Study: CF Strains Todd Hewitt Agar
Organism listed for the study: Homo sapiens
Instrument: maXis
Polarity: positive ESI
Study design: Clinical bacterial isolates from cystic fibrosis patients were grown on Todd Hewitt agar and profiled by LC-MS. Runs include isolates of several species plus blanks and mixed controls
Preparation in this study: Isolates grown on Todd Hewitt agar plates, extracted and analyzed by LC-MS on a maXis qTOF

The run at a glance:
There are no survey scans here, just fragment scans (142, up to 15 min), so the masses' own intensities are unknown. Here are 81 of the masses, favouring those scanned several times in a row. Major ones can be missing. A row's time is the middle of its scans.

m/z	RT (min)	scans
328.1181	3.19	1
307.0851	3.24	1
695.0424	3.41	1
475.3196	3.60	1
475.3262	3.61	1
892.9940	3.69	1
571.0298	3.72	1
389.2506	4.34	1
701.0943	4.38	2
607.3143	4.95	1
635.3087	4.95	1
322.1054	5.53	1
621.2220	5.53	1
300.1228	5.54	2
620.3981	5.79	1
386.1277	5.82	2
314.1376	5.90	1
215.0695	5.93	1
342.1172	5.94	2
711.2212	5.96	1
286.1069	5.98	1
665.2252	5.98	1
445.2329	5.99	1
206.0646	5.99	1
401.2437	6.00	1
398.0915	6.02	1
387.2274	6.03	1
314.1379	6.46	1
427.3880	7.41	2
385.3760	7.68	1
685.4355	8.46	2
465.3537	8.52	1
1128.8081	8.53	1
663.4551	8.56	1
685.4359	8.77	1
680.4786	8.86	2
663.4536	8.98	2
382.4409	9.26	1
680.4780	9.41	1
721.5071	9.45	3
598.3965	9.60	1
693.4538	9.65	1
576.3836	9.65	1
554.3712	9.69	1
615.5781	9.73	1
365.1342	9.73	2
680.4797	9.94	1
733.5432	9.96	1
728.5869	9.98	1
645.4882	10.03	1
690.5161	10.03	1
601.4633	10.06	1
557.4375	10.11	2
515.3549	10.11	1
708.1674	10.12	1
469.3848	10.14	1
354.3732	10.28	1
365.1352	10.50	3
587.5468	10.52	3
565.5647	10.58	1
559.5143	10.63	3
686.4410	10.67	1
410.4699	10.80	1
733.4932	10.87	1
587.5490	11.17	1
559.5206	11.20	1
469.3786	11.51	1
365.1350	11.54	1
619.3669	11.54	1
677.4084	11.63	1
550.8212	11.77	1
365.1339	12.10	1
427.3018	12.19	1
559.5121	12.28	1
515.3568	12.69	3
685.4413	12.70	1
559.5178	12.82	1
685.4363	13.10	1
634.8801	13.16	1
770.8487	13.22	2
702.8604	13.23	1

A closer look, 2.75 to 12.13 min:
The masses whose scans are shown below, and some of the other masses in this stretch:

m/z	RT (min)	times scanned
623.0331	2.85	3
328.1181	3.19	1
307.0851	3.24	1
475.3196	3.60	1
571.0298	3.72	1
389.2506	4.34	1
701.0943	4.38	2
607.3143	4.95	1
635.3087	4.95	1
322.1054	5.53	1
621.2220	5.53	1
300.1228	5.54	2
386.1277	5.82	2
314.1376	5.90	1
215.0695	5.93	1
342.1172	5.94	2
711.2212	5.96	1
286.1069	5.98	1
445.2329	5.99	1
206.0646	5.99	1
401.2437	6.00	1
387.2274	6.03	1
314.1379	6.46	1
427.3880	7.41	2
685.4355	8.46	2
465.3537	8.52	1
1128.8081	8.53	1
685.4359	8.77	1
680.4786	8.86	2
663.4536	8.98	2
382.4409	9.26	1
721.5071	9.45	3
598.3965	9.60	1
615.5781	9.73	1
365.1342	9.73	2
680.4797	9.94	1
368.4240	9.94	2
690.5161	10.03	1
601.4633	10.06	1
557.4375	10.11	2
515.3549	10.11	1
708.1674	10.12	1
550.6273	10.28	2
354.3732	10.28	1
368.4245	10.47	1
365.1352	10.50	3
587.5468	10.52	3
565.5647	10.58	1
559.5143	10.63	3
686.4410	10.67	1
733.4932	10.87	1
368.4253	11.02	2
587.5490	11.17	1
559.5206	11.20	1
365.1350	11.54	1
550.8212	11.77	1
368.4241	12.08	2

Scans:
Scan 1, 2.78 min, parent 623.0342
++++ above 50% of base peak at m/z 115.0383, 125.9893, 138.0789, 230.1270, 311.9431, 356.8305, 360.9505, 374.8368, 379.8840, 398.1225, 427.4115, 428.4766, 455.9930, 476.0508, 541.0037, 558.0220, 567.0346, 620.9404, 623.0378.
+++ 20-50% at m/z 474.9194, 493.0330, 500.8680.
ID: Fragments with one fitting formula: 115.0383 C5H7O3+.

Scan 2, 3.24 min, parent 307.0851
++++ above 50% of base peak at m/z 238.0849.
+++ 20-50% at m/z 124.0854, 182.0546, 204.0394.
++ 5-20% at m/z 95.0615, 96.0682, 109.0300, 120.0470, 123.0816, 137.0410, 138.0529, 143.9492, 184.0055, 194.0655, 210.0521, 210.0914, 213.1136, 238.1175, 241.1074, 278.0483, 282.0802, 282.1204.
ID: Candidate ion formulas, none certain: C13H15N4O3S+, score 0.28.

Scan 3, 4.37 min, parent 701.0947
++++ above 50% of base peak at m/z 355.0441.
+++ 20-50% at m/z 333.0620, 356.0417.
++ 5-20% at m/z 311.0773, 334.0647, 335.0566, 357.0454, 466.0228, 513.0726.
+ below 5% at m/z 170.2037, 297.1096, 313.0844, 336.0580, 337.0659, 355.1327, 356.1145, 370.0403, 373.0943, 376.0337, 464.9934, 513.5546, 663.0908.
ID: Candidate ion formulas, none certain: C29H26NaO19+, score 0.18.

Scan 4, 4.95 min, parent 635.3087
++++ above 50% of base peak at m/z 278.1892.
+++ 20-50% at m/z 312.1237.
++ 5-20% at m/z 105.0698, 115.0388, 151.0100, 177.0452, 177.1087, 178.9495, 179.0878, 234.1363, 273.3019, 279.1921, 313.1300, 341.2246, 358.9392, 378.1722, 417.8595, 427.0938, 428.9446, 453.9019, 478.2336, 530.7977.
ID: Fragments with one fitting formula: 115.0388 C5H7O3+, 105.0698 C8H9+.

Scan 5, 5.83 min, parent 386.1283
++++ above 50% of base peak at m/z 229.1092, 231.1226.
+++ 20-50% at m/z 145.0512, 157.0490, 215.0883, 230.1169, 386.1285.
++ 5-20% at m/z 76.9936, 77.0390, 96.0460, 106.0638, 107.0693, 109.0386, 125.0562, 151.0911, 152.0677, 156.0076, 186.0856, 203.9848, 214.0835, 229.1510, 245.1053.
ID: Best ion formula, uncertain: C18H20N5O3S+.
Fragment ions: m/z 386.1285 precursor; m/z 231.1226 C12H15N4O+; m/z 230.1169 C14H16NO2+; m/z 215.0883 C14H15S+; m/z 186.0856 C7H12N3O3+; m/z 145.0512 C7H5N4+; m/z 109.0386 C5H5N2O+; m/z 107.0693 C4H11O3+; m/z 106.0638 C7H8N+; m/z 77.0390 C6H5+
Structure candidates for C18H19N5O3S [M+H]+, most likely first: COc1ccc(C)c(Nc2nccnc2NS(=O)(=O)c2cccc(N)c2)c1, p=0.31; Nc1ccc(S(=O)(=O)Nc2nc3ccccc3nc2N2CCOCC2)cc1, p=0.09; something else, p=0.60

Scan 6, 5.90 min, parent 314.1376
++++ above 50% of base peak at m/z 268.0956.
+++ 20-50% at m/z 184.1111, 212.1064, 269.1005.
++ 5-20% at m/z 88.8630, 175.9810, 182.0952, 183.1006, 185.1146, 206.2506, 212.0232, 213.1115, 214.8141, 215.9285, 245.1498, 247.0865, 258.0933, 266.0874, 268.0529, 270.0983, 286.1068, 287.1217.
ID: [M+H]+ of C18H19NO4; best candidate, uncertain: Coumarin 314, CCOC(=O)c1cc2cc3c4c(c2oc1=O)CCCN4CCC3.
Fragment ions: m/z 286.1068 C16H16NO4+; m/z 268.0956 C16H14NO3+; m/z 212.1064 C14H14NO+; m/z 184.1111 C13H14N+; m/z 183.1006 C10H15O3+; m/z 182.0952 C13H12N+
Structure candidates for C18H19NO4 [M+H]+, most likely first: Coumarin 314, CCOC(=O)c1cc2cc3c4c(c2oc1=O)CCCN4CCC3, p=0.58; something else, p=0.42

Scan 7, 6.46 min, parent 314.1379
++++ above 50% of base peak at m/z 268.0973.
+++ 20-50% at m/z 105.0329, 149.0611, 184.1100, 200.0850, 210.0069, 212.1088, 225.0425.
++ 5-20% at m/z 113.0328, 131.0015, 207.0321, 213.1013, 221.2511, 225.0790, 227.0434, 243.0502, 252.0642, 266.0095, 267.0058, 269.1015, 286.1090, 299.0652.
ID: [M+H]+ of C18H19NO4; best candidate, uncertain: Coumarin 314, CCOC(=O)c1cc2cc3c4c(c2oc1=O)CCCN4CCC3.

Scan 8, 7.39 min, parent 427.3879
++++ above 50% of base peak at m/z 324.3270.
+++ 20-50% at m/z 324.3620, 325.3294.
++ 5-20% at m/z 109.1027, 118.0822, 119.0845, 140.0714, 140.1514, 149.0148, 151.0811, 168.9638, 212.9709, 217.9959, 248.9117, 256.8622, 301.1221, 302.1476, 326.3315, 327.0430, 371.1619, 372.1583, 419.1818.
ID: Ion C25H51N2O3+, likely [M+H]+ of C25H50N2O3; structure open.
Fragment ions: m/z 324.3620 C22H46N+; m/z 324.3270 C21H42NO+; m/z 140.0714 C7H10NO2+; m/z 119.0845 C9H11+
Structure candidates for C25H50N2O3 [M+H]+, most likely first: carboxymethyl-dimethyl-[3-(octadecanoylamino)propyl]azanium, CCCCCCCCCCCCCCCCCC(=O)NCCC[N+](C)(C)CC(=O)[O-], p=0.38; CC(C)CCCCCCCCCCCCCCC(=O)NCCC[N+](C)(C)CC(=O)[O-], p=0.06; something else, p=0.56

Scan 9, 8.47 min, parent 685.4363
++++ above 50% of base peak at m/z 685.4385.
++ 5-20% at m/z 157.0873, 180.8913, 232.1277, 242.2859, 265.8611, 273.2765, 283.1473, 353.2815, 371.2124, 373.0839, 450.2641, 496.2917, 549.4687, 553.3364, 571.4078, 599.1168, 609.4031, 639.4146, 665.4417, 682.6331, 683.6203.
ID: Best ion formula, uncertain: C42H63NaO4P+. This ion alone may not settle the call.

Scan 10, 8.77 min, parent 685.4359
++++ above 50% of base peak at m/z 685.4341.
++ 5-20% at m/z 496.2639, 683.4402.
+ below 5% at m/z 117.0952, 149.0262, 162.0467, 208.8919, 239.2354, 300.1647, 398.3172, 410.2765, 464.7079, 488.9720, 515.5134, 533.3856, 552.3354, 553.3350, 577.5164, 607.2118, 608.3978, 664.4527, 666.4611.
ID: Ion formula C42H63NaO4P+; adduct and structure open. This ion alone may not settle the call.

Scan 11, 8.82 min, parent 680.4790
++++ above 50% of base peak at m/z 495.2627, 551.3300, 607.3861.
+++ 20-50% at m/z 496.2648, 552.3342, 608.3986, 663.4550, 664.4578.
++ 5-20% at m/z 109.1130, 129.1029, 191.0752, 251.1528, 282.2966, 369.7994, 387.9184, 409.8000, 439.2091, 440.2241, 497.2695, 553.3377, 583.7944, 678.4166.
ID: [M+NH4]+ of C42H63O4P; best candidate, uncertain: Tris(2,4-di-tert-butylphenyl)phosphate, CC(C)(C)c1ccc(OP(=O)(Oc2ccc(C(C)(C)C)cc2C(C)(C)C)Oc2ccc(C(C)(C)C)cc2C(C)(C)C)c(C(C)(C)C)c1. Class: Organic phosphoric acids and derivatives.
Fragment ions: m/z 663.4550 C42H64O4P+; m/z 607.3861 C38H56O4P+; m/z 551.3300 C34H48O4P+; m/z 495.2627 C30H40O4P+
Structure candidates for C42H63O4P [M+NH4]+, most likely first: Tris(2,4-di-tert-butylphenyl)phosphate, CC(C)(C)c1ccc(OP(=O)(Oc2ccc(C(C)(C)C)cc2C(C)(C)C)Oc2ccc(C(C)(C)C)cc2C(C)(C)C)c(C(C)(C)C)c1, p=0.60; something else, p=0.40

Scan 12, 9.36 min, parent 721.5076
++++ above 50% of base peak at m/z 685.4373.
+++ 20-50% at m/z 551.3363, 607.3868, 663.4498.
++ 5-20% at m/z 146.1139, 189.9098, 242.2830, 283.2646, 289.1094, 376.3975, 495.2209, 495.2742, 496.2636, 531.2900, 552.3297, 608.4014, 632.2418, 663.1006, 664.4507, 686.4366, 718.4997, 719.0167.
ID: Best ion formula, uncertain: C44H70N2O4P+. This ion alone may not settle the call. Much of the strong signal is not assigned to this ion.

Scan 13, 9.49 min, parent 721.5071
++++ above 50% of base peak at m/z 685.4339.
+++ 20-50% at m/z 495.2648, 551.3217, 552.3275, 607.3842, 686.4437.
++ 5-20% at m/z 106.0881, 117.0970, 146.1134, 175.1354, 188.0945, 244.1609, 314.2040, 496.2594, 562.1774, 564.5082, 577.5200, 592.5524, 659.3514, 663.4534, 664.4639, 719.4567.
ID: Best ion formula, uncertain: C44H70N2O4P+. This ion alone may not settle the call.

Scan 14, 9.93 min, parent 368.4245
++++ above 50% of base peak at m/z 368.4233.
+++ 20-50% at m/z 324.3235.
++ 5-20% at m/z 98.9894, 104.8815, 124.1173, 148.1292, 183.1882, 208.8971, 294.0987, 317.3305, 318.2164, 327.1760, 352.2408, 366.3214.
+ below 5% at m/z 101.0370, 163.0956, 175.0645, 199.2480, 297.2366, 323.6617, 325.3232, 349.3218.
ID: Best ion formula, uncertain: C25H54N+. This scan alone may not settle the call.

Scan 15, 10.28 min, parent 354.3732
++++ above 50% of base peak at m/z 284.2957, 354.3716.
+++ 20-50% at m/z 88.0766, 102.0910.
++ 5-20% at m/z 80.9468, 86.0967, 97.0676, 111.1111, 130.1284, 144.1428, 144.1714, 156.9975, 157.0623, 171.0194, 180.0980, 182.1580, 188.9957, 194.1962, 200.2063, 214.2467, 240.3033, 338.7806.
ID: Ion C23H48NO+, likely [M+H]+ of C23H47NO; structure open.

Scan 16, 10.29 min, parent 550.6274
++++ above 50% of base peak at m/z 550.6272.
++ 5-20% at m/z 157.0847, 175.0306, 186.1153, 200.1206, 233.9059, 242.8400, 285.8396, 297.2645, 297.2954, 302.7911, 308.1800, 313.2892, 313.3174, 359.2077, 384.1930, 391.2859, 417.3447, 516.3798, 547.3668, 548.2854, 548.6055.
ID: Best ion formula, uncertain: C38H80N+. Much of the strong signal is not assigned to this ion.

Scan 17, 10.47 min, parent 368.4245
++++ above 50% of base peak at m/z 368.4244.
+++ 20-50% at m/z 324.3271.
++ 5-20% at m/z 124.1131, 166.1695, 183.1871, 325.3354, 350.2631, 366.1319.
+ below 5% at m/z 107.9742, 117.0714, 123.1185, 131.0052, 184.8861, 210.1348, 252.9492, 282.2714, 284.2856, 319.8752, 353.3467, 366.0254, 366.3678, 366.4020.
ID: Best ion formula, uncertain: C25H54N+. This scan alone may not settle the call.

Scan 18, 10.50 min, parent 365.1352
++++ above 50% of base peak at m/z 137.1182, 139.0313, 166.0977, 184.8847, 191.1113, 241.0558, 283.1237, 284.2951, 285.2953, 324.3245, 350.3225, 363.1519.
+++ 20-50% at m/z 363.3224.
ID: Best ion formula, uncertain: C20H22NaO5+. The call may need more than this one scan. Much of the strong signal is not assigned to this ion.

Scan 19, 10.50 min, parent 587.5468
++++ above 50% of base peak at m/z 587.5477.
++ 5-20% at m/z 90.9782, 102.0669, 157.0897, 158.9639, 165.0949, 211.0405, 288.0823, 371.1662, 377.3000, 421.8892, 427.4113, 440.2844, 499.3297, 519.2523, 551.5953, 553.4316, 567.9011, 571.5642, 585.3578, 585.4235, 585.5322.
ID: Best ion formula, uncertain: C36H72N2NaO2+. This ion alone may not settle the call.

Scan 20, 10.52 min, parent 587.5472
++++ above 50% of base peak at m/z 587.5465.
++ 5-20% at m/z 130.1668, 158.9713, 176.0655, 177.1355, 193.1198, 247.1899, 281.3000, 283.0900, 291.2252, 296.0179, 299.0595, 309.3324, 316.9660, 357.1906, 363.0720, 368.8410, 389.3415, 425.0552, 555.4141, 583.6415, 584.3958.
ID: Ion formula C36H72N2NaO2+; adduct and structure open. This ion alone may not settle the call.

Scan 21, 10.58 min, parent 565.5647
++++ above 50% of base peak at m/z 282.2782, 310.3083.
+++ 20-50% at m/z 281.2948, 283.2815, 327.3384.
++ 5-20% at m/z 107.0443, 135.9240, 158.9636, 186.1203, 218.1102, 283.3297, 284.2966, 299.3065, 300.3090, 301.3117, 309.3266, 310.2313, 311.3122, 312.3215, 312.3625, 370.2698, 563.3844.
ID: [M+H]+ of C36H72N2O2; a weak lead is N-[2-(hexadecanoylamino)ethyl]octadecanamide, CCCCCCCCCCCCCCCCCC(=O)NCCNC(=O)CCCCCCCCCCCCCCC or something close to it. This scan alone may not settle the call.
Fragment ions: m/z 327.3384 C20H43N2O+; m/z 312.3625 C21H46N+; m/z 310.3083 C20H40NO+; m/z 309.3266 C20H41N2+; m/z 301.3117 C19H41O2+; m/z 299.3065 C18H39N2O+; m/z 282.2782 C18H36NO+; m/z 281.2948 C18H37N2+

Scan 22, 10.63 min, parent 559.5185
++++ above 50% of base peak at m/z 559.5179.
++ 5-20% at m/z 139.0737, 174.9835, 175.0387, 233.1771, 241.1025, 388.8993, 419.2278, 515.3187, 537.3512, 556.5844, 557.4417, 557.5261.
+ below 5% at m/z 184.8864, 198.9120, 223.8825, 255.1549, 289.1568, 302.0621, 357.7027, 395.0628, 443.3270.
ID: Ion formula C34H68N2NaO2+; adduct and structure open. This ion alone may not settle the call.

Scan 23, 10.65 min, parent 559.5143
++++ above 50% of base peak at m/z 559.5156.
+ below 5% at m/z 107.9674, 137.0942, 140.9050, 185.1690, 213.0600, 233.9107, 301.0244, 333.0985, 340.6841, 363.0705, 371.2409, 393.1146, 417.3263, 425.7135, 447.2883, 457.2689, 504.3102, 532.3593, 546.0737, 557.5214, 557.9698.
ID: Best ion formula, uncertain: C34H68N2NaO2+. This ion alone may not settle the call.

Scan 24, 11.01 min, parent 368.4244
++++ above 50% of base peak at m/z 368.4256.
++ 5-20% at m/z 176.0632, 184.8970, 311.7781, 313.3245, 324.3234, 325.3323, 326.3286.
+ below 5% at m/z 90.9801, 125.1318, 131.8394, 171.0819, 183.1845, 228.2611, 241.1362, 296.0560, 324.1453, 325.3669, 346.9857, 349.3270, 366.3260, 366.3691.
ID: Best ion formula, uncertain: C25H54N+. This scan alone may not settle the call.

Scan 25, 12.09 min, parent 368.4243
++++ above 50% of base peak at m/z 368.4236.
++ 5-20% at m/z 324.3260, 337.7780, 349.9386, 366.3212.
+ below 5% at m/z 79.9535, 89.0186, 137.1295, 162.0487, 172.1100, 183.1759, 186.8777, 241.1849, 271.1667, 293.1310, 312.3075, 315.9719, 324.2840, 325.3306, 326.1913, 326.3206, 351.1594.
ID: Best ion formula, uncertain: C25H54N+. This scan alone may not settle the call.

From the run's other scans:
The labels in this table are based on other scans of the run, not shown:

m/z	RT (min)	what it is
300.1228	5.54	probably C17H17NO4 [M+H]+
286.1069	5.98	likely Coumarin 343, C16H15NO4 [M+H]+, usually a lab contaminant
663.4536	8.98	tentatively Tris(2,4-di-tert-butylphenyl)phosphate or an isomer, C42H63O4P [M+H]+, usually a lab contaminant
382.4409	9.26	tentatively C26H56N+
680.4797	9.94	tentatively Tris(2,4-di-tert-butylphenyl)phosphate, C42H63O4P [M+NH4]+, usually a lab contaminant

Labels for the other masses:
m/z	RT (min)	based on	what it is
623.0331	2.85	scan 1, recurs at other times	unlabelled (perhaps background, or a peak's tail)
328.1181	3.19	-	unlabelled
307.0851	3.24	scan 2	unlabelled
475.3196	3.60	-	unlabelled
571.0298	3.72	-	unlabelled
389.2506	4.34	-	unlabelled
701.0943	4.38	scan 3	unlabelled
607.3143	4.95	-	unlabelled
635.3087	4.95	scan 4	unlabelled
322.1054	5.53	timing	probably [M+Na]+ of the molecule that gives 300.1228 (C17H17NO4)
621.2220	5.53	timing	probably [2M+Na]+ of the molecule that gives 300.1228 (C17H17NO4)
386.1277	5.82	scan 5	tentatively C18H20N5O3S+
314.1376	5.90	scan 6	tentatively Coumarin 314, C18H19NO4 [M+H]+, usually a lab contaminant
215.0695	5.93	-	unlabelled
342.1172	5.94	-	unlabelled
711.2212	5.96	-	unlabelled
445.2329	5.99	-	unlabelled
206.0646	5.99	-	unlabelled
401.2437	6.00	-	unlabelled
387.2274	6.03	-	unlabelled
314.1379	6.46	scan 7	tentatively Coumarin 314, C18H19NO4 [M+H]+, usually a lab contaminant
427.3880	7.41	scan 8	probably C25H50N2O3 [M+H]+
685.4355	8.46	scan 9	tentatively C42H63NaO4P+
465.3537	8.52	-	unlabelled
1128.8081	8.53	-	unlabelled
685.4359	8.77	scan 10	probably C42H63NaO4P+
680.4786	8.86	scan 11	tentatively Tris(2,4-di-tert-butylphenyl)phosphate, C42H63O4P [M+NH4]+, usually a lab contaminant
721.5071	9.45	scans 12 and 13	tentatively C44H70N2O4P+ (the spectrum may be mixed)
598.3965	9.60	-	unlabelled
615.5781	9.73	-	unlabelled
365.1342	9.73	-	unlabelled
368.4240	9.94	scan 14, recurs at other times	tentatively C25H54N+ (perhaps background, or a peak's tail)
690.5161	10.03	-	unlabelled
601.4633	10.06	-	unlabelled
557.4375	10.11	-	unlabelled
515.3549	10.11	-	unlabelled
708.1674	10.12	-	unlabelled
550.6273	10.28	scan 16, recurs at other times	tentatively C38H80N+ (the spectrum may be mixed) (perhaps background, or a peak's tail)
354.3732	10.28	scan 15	probably C23H47NO [M+H]+
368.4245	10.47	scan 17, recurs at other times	tentatively C25H54N+ (perhaps background, or a peak's tail)
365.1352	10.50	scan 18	tentatively C20H22NaO5+ (the spectrum may be mixed)
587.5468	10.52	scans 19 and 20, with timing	probably [M+Na]+ of the molecule that gives 565.5647 (tentatively N-[2-(hexadecanoylamino)ethyl]octadecanamide or an isomer), usually a lab contaminant
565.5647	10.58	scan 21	tentatively N-[2-(hexadecanoylamino)ethyl]octadecanamide or an isomer, C36H72N2O2 [M+H]+, usually a lab contaminant
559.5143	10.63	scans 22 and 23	probably C34H68N2NaO2+
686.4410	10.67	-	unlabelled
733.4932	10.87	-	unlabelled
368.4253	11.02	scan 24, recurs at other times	tentatively C25H54N+ (perhaps background, or a peak's tail)
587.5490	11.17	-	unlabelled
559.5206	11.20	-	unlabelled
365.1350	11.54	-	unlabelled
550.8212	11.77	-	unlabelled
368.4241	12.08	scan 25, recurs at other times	tentatively C25H54N+ (perhaps background, or a peak's tail)

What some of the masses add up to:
- At 5.54 min, 3 masses probably come from one molecule, C17H17NO4: 300.1228 [M+H]+, 322.1054 [M+Na]+ and 621.2220 [2M+Na]+.
- At 10.58 min, 2 masses probably come from one molecule, tentatively N-[2-(hexadecanoylamino)ethyl]octadecanamide or an isomer (C36H72N2O2), usually a lab contaminant: 565.5647 [M+H]+ and 587.5468 [M+Na]+.